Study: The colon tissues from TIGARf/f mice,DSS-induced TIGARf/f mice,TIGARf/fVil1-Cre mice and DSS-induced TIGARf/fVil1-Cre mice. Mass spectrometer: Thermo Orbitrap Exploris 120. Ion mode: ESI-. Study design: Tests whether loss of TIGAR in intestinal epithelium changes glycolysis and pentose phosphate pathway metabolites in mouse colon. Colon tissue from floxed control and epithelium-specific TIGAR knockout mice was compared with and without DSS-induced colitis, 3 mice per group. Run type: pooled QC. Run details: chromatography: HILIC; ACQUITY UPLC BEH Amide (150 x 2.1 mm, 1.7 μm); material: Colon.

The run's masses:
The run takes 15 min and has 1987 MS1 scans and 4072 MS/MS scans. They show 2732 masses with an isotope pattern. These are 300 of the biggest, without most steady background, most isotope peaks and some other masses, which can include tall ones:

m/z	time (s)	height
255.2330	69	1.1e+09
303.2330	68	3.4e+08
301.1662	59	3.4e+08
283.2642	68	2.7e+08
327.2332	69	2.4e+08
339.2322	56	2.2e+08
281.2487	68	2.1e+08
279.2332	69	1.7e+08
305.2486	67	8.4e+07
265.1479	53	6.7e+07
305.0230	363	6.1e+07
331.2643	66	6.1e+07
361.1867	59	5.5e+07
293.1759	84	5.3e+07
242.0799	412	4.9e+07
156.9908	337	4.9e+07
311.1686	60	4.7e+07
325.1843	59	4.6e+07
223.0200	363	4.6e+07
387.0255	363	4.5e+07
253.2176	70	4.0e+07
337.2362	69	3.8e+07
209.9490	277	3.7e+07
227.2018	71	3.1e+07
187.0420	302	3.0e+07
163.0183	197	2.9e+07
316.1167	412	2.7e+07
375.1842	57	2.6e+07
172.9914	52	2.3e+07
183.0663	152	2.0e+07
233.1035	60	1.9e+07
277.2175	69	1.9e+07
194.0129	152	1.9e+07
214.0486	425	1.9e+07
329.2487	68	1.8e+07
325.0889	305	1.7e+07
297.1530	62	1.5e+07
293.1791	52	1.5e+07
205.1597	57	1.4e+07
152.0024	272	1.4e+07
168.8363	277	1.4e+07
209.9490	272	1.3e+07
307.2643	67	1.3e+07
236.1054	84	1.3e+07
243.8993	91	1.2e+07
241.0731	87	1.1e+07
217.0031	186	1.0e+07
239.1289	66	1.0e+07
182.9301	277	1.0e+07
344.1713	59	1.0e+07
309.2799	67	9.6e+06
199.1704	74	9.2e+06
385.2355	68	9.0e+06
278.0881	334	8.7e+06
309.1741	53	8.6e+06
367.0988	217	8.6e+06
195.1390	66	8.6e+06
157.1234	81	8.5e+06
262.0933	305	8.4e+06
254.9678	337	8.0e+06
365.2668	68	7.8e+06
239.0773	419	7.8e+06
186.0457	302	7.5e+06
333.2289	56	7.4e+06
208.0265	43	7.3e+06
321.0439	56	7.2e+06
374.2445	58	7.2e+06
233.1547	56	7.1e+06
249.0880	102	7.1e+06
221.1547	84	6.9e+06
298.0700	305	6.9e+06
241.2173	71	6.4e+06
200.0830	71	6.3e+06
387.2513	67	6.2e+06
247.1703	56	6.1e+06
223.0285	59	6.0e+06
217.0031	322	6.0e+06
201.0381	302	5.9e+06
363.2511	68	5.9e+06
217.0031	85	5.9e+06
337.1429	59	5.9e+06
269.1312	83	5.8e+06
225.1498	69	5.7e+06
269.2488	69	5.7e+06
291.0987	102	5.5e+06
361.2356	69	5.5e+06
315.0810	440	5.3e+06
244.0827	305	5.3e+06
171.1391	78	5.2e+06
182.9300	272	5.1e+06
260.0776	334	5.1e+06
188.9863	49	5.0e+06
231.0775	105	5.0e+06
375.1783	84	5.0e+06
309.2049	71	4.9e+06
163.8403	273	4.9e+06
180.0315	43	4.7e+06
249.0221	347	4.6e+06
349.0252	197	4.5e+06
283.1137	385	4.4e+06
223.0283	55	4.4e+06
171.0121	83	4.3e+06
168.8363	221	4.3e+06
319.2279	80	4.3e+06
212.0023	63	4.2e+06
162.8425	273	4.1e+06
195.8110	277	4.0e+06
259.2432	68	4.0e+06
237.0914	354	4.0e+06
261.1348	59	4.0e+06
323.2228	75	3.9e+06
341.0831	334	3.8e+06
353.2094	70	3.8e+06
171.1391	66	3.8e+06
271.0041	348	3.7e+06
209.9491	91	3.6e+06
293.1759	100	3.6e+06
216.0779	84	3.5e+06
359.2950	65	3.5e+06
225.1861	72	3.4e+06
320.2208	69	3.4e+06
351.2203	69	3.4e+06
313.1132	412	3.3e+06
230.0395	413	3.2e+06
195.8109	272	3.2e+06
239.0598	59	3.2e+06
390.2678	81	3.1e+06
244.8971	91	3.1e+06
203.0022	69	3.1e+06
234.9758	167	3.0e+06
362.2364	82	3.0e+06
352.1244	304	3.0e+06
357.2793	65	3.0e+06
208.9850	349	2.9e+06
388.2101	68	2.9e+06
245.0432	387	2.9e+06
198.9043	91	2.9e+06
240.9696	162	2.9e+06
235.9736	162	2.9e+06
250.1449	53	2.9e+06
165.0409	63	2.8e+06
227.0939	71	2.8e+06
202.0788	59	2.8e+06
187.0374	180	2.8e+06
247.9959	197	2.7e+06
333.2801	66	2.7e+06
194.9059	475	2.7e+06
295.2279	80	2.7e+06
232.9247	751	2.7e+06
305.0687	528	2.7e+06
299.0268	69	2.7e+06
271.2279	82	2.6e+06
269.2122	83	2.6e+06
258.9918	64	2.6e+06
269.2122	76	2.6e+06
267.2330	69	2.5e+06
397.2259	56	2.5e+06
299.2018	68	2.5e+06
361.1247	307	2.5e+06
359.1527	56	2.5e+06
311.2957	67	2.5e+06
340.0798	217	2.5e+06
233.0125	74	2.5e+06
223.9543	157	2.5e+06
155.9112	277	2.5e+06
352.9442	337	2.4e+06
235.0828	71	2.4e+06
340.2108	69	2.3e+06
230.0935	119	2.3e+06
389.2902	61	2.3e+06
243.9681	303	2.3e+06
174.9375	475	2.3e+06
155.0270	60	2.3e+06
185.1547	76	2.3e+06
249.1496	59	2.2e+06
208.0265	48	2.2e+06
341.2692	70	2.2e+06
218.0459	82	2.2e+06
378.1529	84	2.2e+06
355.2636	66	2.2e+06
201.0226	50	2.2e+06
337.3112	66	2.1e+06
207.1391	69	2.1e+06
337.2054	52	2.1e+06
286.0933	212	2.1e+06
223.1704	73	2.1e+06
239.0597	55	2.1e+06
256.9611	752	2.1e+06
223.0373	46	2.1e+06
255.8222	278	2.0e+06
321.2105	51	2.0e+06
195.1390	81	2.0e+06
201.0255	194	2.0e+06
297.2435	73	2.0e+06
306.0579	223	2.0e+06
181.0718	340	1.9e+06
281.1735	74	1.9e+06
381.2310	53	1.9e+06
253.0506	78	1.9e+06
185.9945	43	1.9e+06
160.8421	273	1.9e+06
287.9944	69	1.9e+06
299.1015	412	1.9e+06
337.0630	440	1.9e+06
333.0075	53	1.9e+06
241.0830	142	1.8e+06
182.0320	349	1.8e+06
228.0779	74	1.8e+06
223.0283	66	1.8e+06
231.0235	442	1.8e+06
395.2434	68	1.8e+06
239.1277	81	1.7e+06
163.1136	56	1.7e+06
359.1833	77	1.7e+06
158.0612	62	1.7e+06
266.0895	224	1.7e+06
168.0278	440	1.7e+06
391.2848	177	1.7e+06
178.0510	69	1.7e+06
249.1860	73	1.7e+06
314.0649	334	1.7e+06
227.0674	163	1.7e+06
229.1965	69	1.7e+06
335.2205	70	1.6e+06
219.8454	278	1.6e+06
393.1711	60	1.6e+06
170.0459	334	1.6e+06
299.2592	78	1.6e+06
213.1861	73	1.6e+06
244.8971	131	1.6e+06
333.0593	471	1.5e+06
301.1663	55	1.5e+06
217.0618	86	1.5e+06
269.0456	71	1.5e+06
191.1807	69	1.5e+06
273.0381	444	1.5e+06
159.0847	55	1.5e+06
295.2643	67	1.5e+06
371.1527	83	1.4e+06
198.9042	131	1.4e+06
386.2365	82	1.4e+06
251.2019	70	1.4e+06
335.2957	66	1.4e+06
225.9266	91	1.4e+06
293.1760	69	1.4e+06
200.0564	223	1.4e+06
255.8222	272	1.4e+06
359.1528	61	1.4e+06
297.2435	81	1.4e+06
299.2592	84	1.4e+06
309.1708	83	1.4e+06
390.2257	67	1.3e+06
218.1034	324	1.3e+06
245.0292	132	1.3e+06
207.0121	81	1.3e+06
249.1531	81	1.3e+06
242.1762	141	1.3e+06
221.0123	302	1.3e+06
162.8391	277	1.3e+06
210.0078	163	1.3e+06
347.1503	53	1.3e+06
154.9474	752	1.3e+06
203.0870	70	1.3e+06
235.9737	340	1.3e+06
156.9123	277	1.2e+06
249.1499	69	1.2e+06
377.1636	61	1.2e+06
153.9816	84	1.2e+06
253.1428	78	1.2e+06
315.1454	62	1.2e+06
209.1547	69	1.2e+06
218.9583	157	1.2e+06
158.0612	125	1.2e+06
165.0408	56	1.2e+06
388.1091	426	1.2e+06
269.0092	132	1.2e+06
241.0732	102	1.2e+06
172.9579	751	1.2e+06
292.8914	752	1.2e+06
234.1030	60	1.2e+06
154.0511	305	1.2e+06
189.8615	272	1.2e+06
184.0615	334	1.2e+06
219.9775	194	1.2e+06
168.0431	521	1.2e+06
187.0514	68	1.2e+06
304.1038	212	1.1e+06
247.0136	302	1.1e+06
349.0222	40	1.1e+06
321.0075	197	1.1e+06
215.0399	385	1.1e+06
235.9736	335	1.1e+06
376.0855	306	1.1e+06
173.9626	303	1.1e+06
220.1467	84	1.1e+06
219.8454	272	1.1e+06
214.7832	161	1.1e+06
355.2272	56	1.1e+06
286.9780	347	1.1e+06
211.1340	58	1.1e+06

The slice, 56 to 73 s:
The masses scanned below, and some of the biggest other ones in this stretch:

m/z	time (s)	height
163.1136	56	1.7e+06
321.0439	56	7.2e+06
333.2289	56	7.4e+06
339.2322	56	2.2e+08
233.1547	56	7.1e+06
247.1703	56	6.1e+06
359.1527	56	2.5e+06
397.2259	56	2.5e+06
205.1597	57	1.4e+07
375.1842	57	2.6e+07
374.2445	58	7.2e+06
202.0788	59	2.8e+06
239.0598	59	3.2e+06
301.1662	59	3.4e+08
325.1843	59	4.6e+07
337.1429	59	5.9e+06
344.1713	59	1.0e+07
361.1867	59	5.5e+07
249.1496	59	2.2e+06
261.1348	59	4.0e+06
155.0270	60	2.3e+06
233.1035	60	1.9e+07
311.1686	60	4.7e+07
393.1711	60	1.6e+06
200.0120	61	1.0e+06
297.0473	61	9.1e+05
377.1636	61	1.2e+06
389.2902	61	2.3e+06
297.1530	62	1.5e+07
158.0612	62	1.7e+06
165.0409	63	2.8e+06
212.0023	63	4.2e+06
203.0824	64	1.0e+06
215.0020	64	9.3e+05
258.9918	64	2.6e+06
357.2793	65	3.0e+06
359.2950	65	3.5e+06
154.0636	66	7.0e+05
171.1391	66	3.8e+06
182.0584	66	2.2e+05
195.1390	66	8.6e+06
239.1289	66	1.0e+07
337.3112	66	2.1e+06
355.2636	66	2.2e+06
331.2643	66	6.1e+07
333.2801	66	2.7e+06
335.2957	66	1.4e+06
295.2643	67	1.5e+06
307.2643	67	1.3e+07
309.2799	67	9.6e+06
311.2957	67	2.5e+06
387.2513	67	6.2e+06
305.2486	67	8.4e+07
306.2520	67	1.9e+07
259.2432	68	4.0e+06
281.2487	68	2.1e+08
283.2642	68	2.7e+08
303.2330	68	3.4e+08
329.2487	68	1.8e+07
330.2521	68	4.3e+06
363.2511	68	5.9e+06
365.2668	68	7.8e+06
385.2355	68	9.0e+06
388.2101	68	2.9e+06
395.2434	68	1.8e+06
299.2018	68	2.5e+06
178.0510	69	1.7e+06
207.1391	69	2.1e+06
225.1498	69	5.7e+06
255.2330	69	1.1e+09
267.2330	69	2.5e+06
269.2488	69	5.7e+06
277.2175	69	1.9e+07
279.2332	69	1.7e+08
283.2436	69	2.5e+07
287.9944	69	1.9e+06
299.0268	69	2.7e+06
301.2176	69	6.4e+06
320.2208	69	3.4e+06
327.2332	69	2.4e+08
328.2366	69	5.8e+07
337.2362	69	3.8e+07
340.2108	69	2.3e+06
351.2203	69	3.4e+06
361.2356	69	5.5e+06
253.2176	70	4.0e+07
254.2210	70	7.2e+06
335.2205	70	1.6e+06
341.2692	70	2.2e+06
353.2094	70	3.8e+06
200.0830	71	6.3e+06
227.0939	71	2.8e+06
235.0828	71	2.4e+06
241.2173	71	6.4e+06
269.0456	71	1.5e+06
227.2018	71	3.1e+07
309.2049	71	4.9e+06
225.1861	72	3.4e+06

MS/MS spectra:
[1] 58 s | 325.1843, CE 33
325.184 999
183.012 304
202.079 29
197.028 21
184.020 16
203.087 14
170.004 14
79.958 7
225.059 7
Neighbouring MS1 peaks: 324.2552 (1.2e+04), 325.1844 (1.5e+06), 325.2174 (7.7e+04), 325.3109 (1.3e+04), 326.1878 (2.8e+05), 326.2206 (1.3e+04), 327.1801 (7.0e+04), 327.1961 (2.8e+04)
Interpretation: Tentatively 4-dodecan-6-ylbenzenesulfonic acid, CCCCCCC(CCCCC)c1ccc(S(=O)(=O)O)cc1 or a related isomer (C18H30O3S, [M-H]-). Likely class: Benzene and substituted derivatives.
Fragment ions:
  325.184 = C18H29O3S- (precursor)
  197.028 = C9H9O3S- (C9H20 lost)
  183.012 = C8H7O3S- (C10H22 lost)

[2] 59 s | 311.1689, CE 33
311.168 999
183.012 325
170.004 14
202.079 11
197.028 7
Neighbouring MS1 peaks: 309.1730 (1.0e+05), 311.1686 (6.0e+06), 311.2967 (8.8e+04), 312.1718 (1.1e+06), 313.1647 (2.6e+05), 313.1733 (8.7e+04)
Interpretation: C17H27O3S-; most likely C17H28O3S as [M-H]-. No structure assigned. Likely class: Benzene and substituted derivatives.
Fragment ions:
  311.168 = C17H27O3S- (precursor)
  183.012 = C8H7O3S- (C9H20 lost)
Possible structures for C17H28O3S [M-H]- (probability):
  4-undecan-3-ylbenzenesulfonic acid, CCCCCCCCC(CC)c1ccc(S(=O)(=O)O)cc1, p=0.13
  4-undecan-6-ylbenzenesulfonic acid, CCCCCC(CCCCC)c1ccc(S(=O)(=O)O)cc1, p=0.11
  C11-LAS, CCCCCCC(CCCC)c1ccc(S(=O)(=O)O)cc1, p=0.07
  4-undecan-2-ylbenzenesulfonic acid, CCCCCCCCCC(C)c1ccc(S(=O)(=O)O)cc1, p=0.07
  something else, p=0.62

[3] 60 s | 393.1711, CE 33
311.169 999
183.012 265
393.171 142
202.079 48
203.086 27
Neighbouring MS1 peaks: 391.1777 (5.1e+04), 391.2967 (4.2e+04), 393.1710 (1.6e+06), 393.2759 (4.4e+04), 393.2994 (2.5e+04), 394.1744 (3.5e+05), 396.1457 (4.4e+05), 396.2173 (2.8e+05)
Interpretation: Appears at about the same time as scan 1, and together they fit one molecule, C18H30O3S, as [M-H]- there and [M-H+HCOONa]- here. So this ion is probably C19H30NaO5S-.
Fragment ions:
  393.171 = C19H30NaO5S- (precursor)
  311.169 = C17H27O3S- (C2H3NaO2 lost)
  183.012 = C8H7O3S-

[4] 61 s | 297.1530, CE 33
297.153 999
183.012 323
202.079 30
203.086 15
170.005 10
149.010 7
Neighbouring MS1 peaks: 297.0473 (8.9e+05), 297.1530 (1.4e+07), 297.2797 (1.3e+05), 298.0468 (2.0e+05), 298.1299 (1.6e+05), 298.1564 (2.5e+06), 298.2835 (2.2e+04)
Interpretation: C16H25O3S-; most likely C16H26O3S as [M-H]-. No structure assigned.
Fragment ions:
  297.153 = C16H25O3S- (precursor)
  183.012 = C8H7O3S- (C8H18 lost)
Possible structures for C16H26O3S [M-H]- (probability):
  4-decan-3-ylbenzenesulfonic acid, CCCCCCCC(CC)c1ccc(S(=O)(=O)O)cc1, p=0.18
  4-decan-2-ylbenzenesulfonic acid, CCCCCCCCC(C)c1ccc(S(=O)(=O)O)cc1, p=0.07
  4-decylbenzenesulfonic acid, CCCCCCCCCCc1ccc(S(=O)(=O)O)cc1, p=0.05
  4-decan-5-ylbenzenesulfonic acid, CCCCCC(CCCC)c1ccc(S(=O)(=O)O)cc1, p=0.04
  C10-LAS, CCCCCCC(CCC)c1ccc(S(=O)(=O)O)cc1, p=0.04
  something else, p=0.62

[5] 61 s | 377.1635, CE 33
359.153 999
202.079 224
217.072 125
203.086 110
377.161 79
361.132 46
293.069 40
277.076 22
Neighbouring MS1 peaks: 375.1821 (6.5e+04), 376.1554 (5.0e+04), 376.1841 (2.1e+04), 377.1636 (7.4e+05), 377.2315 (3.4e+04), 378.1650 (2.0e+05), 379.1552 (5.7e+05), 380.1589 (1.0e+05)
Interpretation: Mass differences fit H2O to 359.153. Formula candidates: C20H26ClN2O3-, score 0.68; C17H29O7S-, score 0.13. If right, neutral C20H27ClN2O3, [M-H]-. Under C20H26ClN2O3-: assigned ions: 361.132 C19H22ClN2O3-, 359.153 C20H24ClN2O2-. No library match.

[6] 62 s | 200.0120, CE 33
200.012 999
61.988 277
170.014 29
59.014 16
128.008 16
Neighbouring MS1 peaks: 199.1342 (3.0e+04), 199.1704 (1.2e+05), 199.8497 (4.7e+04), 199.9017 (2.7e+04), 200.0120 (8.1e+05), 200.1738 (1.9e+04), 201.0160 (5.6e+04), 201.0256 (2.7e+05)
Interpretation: The ion is C8H7ClNO3-.
Fragment ions:
  200.012 = C8H7ClNO3- (precursor)
  59.014 = C2H3O2- (C6H4ClNO lost)

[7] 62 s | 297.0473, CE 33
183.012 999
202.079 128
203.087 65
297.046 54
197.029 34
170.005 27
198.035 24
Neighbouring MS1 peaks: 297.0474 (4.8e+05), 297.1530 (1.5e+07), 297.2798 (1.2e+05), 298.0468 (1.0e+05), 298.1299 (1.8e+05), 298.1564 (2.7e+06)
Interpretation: Formula candidates: C12H14N2O3PS-, score 0.35; C13H14ClN2O2S-, score 0.15. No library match. The spectrum may be mixed.

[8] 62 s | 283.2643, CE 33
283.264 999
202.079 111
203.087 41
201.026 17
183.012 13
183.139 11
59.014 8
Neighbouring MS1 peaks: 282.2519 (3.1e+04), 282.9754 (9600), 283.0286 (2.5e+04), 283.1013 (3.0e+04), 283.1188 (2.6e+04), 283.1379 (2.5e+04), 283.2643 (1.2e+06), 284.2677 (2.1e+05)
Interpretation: C18H35O2-; most likely C18H36O2 as [M-H]-. No structure assigned.

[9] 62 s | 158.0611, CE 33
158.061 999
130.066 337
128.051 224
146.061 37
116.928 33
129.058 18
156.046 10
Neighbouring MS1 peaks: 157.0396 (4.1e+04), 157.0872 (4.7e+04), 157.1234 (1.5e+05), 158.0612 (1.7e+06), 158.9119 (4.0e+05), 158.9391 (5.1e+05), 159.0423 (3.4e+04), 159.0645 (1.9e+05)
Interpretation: Tentatively Indole-3-acetaldehyde, O=CCc1c[nH]c2ccccc12 or a related isomer (C10H9NO, [M-H]-).
Fragment ions:
  158.061 = C10H8NO- (precursor)
  130.066 = C9H8N- (CO lost)
  128.051 = C9H6N- (CH2O lost)
Possible structures for C10H9NO [M-H]- (probability):
  Indole-3-acetaldehyde, O=CCc1c[nH]c2ccccc12, p=0.29
  something else, p=0.71

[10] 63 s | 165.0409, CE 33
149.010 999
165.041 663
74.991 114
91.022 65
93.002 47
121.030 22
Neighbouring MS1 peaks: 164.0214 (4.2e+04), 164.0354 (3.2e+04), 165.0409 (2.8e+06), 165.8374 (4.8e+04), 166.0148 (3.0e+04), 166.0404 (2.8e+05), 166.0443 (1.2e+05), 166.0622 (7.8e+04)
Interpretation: Formula candidates: C6H13OS2-, score 0.57. If right, neutral C6H14OS2, [M-H]-. Under C6H13OS2-: assigned product ions: 149.010 C5H9OS2-, 91.022 C3H7OS-, 74.991 C2H3OS-. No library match.

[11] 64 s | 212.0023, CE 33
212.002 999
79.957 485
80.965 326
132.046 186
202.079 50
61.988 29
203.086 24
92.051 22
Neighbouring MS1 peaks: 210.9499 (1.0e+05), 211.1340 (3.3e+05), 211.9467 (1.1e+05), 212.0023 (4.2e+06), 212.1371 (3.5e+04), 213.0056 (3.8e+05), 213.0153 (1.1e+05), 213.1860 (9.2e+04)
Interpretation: Tentatively Indoxyl sulfate, O=S(=O)(O)Oc1c[nH]c2ccccc12 (C8H7NO4S, [M-H]-).
Fragment ions:
  212.002 = C8H6NO4S- (precursor)
  132.046 = C8H6NO- (SO3 lost)
  92.051 = C6H6N- (C2O4S lost)
  80.965 = HO3S- (C8H5NO lost)
Possible structures for C8H7NO4S [M-H]- (probability):
  Indoxyl sulfate, O=S(=O)(O)Oc1c[nH]c2ccccc12, p=0.64
  O=S(=O)(O)Oc1ccc2[nH]ccc2c1 (in silico), p=0.03
  something else, p=0.33

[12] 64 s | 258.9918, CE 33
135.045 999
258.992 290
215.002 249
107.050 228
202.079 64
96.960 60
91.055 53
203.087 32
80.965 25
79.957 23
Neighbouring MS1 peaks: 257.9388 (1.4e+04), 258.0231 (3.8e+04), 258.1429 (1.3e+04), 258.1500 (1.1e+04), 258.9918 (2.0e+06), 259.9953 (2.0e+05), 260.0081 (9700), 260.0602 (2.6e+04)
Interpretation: C9H7O7S-; most likely C9H8O7S as [M-H]-. No structure assigned.
Fragment ions:
  258.992 = C9H7O7S- (precursor)
  215.002 = C8H7O5S- (CO2 lost)
  135.045 = C8H7O2- (CO5S lost)
  107.050 = C7H7O- (C2O6S lost)
  96.960 = HO4S- (C9H6O3 lost)
  91.055 = C7H7- (C2O7S lost)
Possible structures for C9H8O7S [M-H]- (probability):
  2-oxo-3-[4-(sulfooxy)phenyl]propanoic acid, O=C(O)C(=O)Cc1ccc(OS(=O)(=O)O)cc1, p=0.44
  something else, p=0.56

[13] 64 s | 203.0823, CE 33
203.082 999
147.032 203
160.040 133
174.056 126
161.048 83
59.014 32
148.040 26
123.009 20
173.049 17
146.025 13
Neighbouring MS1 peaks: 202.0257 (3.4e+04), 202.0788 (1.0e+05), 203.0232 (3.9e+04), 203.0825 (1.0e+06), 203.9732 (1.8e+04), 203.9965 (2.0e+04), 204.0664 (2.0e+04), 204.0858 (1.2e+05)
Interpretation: Best ion formula, uncertain: C11H11N2O2-.
Fragment ions:
  174.056 = C10H8NO2- (CH3N lost)
  161.048 = C9H7NO2-•
  160.040 = C9H6NO2- (C2H5N lost)
  148.040 = C8H6NO2- (C3H5N lost)
  147.032 = C8H5NO2-•
  59.014 = C2H3O2- (C9H8N2 lost)

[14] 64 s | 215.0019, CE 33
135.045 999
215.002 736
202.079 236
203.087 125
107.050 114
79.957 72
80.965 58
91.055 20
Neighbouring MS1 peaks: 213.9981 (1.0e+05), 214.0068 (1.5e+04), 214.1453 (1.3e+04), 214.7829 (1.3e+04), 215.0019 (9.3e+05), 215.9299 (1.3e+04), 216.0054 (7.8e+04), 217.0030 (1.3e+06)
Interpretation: The ion is C8H7O5S-.
Fragment ions:
  215.002 = C8H7O5S- (precursor)
  135.045 = C8H7O2- (SO3 lost)
  107.050 = C7H7O- (CO4S lost)
  80.965 = HO3S- (C8H6O2 lost)

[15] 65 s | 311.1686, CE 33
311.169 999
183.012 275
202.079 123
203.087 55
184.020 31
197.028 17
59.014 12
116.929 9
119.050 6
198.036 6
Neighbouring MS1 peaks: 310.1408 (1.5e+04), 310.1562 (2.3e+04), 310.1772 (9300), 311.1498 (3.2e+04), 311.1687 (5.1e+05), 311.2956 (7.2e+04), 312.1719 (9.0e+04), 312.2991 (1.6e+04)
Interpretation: C17H27O3S-; most likely C17H28O3S as [M-H]-. No structure assigned.
Fragment ions:
  311.169 = C17H27O3S- (precursor)
  197.028 = C9H9O3S- (C8H18 lost)
  184.020 = C8H8O3S-•
  183.012 = C8H7O3S- (C9H20 lost)
  59.014 = C2H3O2-
Possible structures for C17H28O3S [M-H]- (probability):
  4-undecan-3-ylbenzenesulfonic acid, CCCCCCCCC(CC)c1ccc(S(=O)(=O)O)cc1, p=0.06
  C11-LAS, CCCCCCC(CCCC)c1ccc(S(=O)(=O)O)cc1, p=0.06
  4-undecan-2-ylbenzenesulfonic acid, CCCCCCCCCC(C)c1ccc(S(=O)(=O)O)cc1, p=0.05
  4-undecan-6-ylbenzenesulfonic acid, CCCCCC(CCCCC)c1ccc(S(=O)(=O)O)cc1, p=0.04
  4-undecan-4-ylbenzenesulfonic acid, CCCCCCCC(CCC)c1ccc(S(=O)(=O)O)cc1 (in silico), p=0.03
  something else, p=0.76

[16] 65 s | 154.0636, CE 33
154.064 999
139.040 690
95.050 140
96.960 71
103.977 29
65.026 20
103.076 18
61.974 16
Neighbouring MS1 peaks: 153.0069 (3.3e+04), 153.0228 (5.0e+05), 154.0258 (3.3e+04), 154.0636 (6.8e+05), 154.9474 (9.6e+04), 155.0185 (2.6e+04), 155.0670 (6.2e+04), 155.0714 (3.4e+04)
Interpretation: Formula candidates: C4H13NO3P-, score 0.59. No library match.

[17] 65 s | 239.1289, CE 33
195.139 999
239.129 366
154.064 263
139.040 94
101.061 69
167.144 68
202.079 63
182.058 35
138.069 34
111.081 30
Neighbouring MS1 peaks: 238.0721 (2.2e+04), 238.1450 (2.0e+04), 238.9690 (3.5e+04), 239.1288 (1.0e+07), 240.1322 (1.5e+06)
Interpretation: The ion is C13H19O4-.
Fragment ions:
  239.129 = C13H19O4- (precursor)
  195.139 = C12H19O2- (CO2 lost)
  167.144 = C11H19O- (C2O3 lost)
  154.064 = C8H10O3-•
  139.040 = C7H7O3- (C6H12O lost)
  101.061 = C5H9O2- (C8H10O2 lost)

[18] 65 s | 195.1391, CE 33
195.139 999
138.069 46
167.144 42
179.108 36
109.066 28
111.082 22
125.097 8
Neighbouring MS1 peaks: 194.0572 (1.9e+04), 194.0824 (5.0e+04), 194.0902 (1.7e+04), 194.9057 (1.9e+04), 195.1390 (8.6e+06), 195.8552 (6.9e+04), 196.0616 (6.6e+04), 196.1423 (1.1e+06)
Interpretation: Appears at about the same time as scan 17, whose fragments include this mass, so it may be a piece formed before the scan. Without that clue: The ion is C12H19O2-.
Fragment ions:
  195.139 = C12H19O2- (precursor)
  179.108 = C11H15O2- (CH4 lost)
  167.144 = C11H19O- (CO lost)
  138.069 = C8H10O2-•
  125.097 = C8H13O- (C4H6O lost)
  111.082 = C7H11O- (C5H8O lost)
  109.066 = C7H9O- (C5H10O lost)

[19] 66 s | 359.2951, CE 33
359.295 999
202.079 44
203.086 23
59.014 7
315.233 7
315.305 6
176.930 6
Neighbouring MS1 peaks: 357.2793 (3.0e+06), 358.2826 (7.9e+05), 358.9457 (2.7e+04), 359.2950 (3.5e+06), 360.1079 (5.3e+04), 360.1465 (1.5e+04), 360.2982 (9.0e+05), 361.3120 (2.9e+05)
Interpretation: Mass differences fit CO2 to 315.305. Small ions: 59.014 C2H3O2-. Formula: undetermined. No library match.

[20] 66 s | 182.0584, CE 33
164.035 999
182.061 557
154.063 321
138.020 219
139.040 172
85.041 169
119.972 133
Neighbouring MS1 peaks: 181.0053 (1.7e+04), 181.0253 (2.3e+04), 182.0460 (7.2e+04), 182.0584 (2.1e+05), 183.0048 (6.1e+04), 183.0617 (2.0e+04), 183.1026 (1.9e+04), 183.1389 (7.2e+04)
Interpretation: Likely metal adduct ion.

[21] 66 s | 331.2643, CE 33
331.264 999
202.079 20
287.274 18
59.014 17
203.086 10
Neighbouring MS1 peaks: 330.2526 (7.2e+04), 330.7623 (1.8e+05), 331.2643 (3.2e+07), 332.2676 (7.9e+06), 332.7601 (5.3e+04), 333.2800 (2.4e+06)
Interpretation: The ion is C22H35O2-. A better scan would help confirm this.
Fragment ions:
  331.264 = C22H35O2- (precursor)
  287.274 = C21H35- (CO2 lost)
  59.014 = C2H3O2-

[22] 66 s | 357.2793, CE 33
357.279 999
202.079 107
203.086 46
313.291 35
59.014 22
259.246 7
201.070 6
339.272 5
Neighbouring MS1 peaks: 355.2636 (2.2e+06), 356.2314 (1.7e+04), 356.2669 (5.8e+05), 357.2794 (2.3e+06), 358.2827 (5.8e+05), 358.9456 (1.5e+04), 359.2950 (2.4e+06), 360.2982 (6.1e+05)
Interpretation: The ion is C24H37O2-.

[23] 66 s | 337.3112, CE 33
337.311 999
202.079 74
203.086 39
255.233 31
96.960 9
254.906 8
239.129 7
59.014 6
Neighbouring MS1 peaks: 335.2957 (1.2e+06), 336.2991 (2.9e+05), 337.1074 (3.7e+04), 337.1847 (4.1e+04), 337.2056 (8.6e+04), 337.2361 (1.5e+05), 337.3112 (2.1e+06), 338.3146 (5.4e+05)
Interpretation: The ion is C22H41O2-.

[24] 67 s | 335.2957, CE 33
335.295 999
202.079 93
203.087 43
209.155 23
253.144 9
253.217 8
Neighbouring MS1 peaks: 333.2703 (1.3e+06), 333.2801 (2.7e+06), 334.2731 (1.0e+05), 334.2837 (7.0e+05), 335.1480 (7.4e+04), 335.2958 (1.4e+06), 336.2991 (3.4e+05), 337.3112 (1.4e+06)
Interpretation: Best ion formula, uncertain: C22H39O2-.

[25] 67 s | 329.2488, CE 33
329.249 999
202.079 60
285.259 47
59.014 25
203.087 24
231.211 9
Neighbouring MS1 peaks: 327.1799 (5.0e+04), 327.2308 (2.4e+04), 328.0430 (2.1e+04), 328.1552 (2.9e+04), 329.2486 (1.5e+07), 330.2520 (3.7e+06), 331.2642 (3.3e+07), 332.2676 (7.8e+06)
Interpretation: The ion is C22H33O2-.

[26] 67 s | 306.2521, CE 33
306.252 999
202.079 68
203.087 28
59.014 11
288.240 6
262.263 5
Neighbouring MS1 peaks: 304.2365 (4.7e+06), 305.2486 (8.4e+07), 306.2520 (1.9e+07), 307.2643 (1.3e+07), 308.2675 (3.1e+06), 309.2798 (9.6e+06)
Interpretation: Best ion formula, uncertain: C20H33O2-. The selected precursor is its M+1 isotope peak.

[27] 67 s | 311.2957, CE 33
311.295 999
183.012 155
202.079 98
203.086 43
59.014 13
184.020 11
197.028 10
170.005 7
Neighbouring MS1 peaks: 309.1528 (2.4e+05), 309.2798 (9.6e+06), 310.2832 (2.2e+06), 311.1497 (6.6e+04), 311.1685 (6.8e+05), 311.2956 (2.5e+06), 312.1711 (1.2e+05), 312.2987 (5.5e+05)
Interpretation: C20H39O2-; most likely C20H40O2 as [M-H]-. No structure assigned.

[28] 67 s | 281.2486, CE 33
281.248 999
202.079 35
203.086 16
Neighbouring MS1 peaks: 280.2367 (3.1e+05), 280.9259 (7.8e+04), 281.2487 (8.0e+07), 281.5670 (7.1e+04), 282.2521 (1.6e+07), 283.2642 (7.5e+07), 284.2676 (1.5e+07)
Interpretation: The ion is C18H33O2-.

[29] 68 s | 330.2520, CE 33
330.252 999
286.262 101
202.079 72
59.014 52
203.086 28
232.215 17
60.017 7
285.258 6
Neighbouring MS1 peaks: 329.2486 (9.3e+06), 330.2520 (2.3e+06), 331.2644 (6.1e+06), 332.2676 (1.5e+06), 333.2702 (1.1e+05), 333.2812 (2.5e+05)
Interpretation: The ion is C22H33O2-. The selected precursor is its M+1 isotope peak.

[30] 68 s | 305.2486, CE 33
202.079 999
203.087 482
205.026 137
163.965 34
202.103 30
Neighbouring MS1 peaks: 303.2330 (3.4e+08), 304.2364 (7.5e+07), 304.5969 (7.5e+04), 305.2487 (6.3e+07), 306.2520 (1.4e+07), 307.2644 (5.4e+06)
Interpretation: C20H33O2-; most likely C20H34O2 as [M-H]-. No structure assigned. Much of the strong signal is not assigned to this ion.

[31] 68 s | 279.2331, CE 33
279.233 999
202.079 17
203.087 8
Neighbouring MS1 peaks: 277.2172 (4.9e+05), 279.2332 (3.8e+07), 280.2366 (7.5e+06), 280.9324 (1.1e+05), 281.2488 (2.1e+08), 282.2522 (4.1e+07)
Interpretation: Best ion formula, uncertain: C18H31O2-.

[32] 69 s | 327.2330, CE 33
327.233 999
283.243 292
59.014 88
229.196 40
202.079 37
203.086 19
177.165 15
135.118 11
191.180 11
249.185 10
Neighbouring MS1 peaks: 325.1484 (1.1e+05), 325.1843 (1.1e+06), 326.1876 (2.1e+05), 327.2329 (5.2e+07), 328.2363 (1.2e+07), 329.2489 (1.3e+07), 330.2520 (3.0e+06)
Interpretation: Tentative: FA 22:6 (C22H32O2, [M-H]-). Double-bond position and branching are not determined.
Fragment ions:
  327.233 = C22H31O2- (precursor)
  283.243 = C21H31- (CO2 lost)
  249.185 = C16H25O2- (C6H6 lost)
  229.196 = C17H25- (C5H6O2 lost)
  191.180 = C14H23- (C8H8O2 lost)
  177.165 = C13H21- (C9H10O2 lost)
  135.118 = C10H15- (C12H16O2 lost)
  59.014 = C2H3O2-

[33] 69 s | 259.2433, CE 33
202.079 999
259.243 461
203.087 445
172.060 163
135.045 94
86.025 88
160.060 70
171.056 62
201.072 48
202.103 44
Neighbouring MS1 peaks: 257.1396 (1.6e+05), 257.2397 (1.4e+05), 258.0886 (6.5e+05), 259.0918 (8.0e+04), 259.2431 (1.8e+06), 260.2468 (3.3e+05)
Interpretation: Best ion formula, uncertain: C19H31-. Possibly formed in the source. Much of the strong signal is not assigned to this ion.

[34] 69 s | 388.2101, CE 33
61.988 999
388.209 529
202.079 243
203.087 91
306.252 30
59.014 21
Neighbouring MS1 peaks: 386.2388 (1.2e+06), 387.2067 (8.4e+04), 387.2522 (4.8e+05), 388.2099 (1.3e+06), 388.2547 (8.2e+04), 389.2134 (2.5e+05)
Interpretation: Formula: undetermined. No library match.

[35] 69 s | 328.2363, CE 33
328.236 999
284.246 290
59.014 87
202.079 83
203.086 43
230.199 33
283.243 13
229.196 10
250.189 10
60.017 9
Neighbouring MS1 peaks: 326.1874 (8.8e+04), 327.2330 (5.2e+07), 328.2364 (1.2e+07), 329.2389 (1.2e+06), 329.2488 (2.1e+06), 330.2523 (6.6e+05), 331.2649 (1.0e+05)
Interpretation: The ion is C22H31O2-. The selected precursor is its M+1 isotope peak.

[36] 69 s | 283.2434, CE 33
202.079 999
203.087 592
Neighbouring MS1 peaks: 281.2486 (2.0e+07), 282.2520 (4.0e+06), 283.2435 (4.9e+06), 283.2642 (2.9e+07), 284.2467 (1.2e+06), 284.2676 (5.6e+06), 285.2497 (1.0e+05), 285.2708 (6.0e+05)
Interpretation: Elutes with scan 32, which has this ion among its fragments, so it may be a piece broken off in the ion source. Without that clue: Best ion formula, uncertain: C21H31-. Another ion of the same compound would help confirm this. The spectrum may be mixed.

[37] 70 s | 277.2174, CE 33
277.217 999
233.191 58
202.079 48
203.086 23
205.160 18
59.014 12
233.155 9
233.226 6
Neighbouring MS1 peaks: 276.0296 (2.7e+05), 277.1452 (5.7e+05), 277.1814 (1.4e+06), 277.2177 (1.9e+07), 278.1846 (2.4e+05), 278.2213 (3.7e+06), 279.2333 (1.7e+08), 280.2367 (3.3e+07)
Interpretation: C18H29O2-; most likely C18H30O2 as [M-H]-. No structure assigned.
Fragment ions:
  277.217 = C18H29O2- (precursor)
  233.191 = C16H25O- (C2H4O lost)
  233.155 = C15H21O2- (C3H8 lost)
  205.160 = C14H21O- (C4H8O lost)
  59.014 = C2H3O2-

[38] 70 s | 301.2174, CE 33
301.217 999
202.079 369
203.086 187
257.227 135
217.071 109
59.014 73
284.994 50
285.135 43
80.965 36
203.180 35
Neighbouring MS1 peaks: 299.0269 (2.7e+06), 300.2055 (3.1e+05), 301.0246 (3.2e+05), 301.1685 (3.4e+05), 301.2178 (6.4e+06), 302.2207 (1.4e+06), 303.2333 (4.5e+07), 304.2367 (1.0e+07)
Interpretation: The ion is C20H29O2-.

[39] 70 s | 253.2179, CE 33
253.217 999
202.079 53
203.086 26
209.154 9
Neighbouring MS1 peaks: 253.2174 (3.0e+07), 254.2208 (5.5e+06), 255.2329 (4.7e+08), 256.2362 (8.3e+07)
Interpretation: C16H29O2-; most likely C16H30O2 as [M-H]-. No structure assigned.

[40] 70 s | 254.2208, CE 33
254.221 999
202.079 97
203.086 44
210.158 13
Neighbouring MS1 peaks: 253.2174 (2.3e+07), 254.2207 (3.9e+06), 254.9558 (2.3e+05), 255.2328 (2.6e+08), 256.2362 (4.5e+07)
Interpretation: The ion is C16H29O2-. The selected precursor is its M+1 isotope peak.

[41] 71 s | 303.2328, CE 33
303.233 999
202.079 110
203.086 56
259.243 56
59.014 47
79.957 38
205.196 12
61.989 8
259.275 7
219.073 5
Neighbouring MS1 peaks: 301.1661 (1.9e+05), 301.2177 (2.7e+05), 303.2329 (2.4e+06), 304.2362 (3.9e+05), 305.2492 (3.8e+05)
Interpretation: The ion is C20H31O2-.

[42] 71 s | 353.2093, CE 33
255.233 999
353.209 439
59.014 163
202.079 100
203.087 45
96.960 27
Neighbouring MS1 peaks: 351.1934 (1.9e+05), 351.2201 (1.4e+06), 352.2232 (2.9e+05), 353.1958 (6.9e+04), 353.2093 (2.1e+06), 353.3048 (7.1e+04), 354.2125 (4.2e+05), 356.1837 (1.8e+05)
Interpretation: Mass differences fit H3PO4 to 255.233. Formula candidates: C16H34O6P-, score 0.56. If right, neutral C16H35O6P, [M-H]-. Under C16H34O6P-: fragment formulas: 255.233 C16H31O2-, 59.014 C2H3O2-. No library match.

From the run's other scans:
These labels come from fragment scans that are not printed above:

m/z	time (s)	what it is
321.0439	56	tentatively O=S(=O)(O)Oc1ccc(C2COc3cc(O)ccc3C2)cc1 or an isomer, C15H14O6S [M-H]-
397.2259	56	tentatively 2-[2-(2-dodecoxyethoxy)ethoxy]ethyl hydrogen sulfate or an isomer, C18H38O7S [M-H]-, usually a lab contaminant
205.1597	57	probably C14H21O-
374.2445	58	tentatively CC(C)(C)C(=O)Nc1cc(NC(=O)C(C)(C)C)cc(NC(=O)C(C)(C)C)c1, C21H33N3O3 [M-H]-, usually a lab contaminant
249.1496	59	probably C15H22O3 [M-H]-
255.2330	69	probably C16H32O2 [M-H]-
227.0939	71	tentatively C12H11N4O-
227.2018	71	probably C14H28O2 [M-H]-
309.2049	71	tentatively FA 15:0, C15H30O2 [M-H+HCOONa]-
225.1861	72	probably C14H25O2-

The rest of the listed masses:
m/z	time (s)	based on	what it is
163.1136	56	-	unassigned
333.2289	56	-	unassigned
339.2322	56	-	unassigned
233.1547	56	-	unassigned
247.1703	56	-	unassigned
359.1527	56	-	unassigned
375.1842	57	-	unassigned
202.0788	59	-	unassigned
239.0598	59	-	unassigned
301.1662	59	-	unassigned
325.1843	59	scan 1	tentatively 4-dodecan-6-ylbenzenesulfonic acid or an isomer, C18H30O3S [M-H]-, usually a lab contaminant
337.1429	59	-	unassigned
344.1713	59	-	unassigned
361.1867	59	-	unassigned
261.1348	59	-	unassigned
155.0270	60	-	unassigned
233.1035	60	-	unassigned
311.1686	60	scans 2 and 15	probably C17H28O3S [M-H]-
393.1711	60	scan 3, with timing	probably [M-H+HCOONa]- of the molecule that gives 325.1843 (tentatively 4-dodecan-6-ylbenzenesulfonic acid or an isomer), usually a lab contaminant
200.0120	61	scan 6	C8H7ClNO3-
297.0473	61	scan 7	unassigned
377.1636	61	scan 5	unassigned
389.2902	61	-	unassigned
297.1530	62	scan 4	probably C16H26O3S [M-H]-
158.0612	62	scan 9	tentatively Indole-3-acetaldehyde or an isomer, C10H9NO [M-H]-
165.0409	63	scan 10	unassigned
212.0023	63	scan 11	tentatively Indoxyl sulfate, C8H7NO4S [M-H]-
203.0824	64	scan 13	tentatively C11H11N2O2-
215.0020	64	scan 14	C8H7O5S-
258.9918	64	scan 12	probably C9H8O7S [M-H]-
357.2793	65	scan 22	probably C24H37O2-
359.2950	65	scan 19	unassigned
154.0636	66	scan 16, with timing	probably an in-source fragment of the molecule that gives 239.1289 (C13H19O4-)
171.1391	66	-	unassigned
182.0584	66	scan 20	probably a metal adduct ion
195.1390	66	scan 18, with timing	C12H19O2-, probably an in-source fragment of the molecule that gives 239.1289 (C13H19O4-)
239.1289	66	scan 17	C13H19O4-
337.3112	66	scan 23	probably C22H41O2-
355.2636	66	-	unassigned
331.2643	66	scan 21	probably C22H35O2-
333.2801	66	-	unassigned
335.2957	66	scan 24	tentatively C22H39O2-
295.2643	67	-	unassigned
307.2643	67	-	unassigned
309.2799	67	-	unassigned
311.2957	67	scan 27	probably C20H40O2 [M-H]-
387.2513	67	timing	probably [M-H+CH3COONa]- of the molecule that gives 305.2486 (C20H34O2)
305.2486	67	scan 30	probably C20H34O2 [M-H]- (the spectrum may be mixed)
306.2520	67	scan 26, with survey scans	probably an isotope peak of 305.2486
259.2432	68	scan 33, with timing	C19H31-, probably an in-source fragment of the molecule that gives 303.2330 (C20H31O2-)
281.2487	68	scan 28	probably C18H33O2-
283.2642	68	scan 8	probably C18H36O2 [M-H]-
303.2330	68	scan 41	probably C20H31O2-
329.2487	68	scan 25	probably C22H33O2-
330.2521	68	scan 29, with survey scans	probably an isotope peak of 329.2487
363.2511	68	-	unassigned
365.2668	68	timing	probably [M-H+CH3COONa]- of the molecule that gives 283.2642 (C18H36O2)
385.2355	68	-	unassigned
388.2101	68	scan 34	unassigned
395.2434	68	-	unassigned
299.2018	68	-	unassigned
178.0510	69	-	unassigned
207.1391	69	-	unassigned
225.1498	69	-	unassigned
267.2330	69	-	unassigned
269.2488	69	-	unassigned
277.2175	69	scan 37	probably C18H30O2 [M-H]-
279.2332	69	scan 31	tentatively C18H31O2-
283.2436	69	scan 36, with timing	C21H31-, probably an in-source fragment of the molecule that gives 327.2332 (tentatively FA 22:6 or an isomer)
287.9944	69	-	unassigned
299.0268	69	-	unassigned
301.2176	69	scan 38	probably C20H29O2-
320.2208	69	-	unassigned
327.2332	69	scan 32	tentatively FA 22:6 or an isomer, C22H32O2 [M-H]-
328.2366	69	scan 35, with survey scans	probably an isotope peak of 327.2332
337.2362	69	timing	probably [M-H+CH3COONa]- of the molecule that gives 255.2330 (C16H32O2)
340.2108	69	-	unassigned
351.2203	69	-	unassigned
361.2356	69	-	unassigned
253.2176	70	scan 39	probably C16H30O2 [M-H]-
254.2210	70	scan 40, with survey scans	probably an isotope peak of 253.2176
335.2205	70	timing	probably [M-H+CH3COONa]- of the molecule that gives 253.2176 (C16H30O2)
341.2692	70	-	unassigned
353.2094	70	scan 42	unassigned
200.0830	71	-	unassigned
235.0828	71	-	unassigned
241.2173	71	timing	probably [M-H]- of the molecule that gives 309.2049 (tentatively FA 15:0)
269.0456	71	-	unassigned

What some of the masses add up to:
- At 59 s, 2 masses probably come from one molecule, tentatively 4-dodecan-6-ylbenzenesulfonic acid or an isomer (C18H30O3S), usually a lab contaminant: 325.1843 [M-H]- and 393.1711 [M-H+HCOONa]-.
- At 67 s, 2 masses probably come from one molecule, C20H34O2: 305.2486 [M-H]- and 387.2513 [M-H+CH3COONa]-.
- At 68 s, 2 masses probably come from one molecule, C18H36O2: 283.2642 [M-H]- and 365.2668 [M-H+CH3COONa]-.
- At 69 s, 2 masses probably come from one molecule, tentatively FA 22:6 or an isomer (C22H32O2): 327.2332 [M-H]- and 283.2436 fragment.
- At 69 s, 2 masses probably come from one molecule, C16H32O2: 255.2330 [M-H]- and 337.2362 [M-H+CH3COONa]-.
- At 70 s, 2 masses probably come from one molecule, C16H30O2: 253.2176 [M-H]- and 335.2205 [M-H+CH3COONa]-.
- At 71 s, 2 masses probably come from one molecule, tentatively FA 15:0 (C15H30O2): 309.2049 [M-H+HCOONa]- and 241.2173 [M-H]-.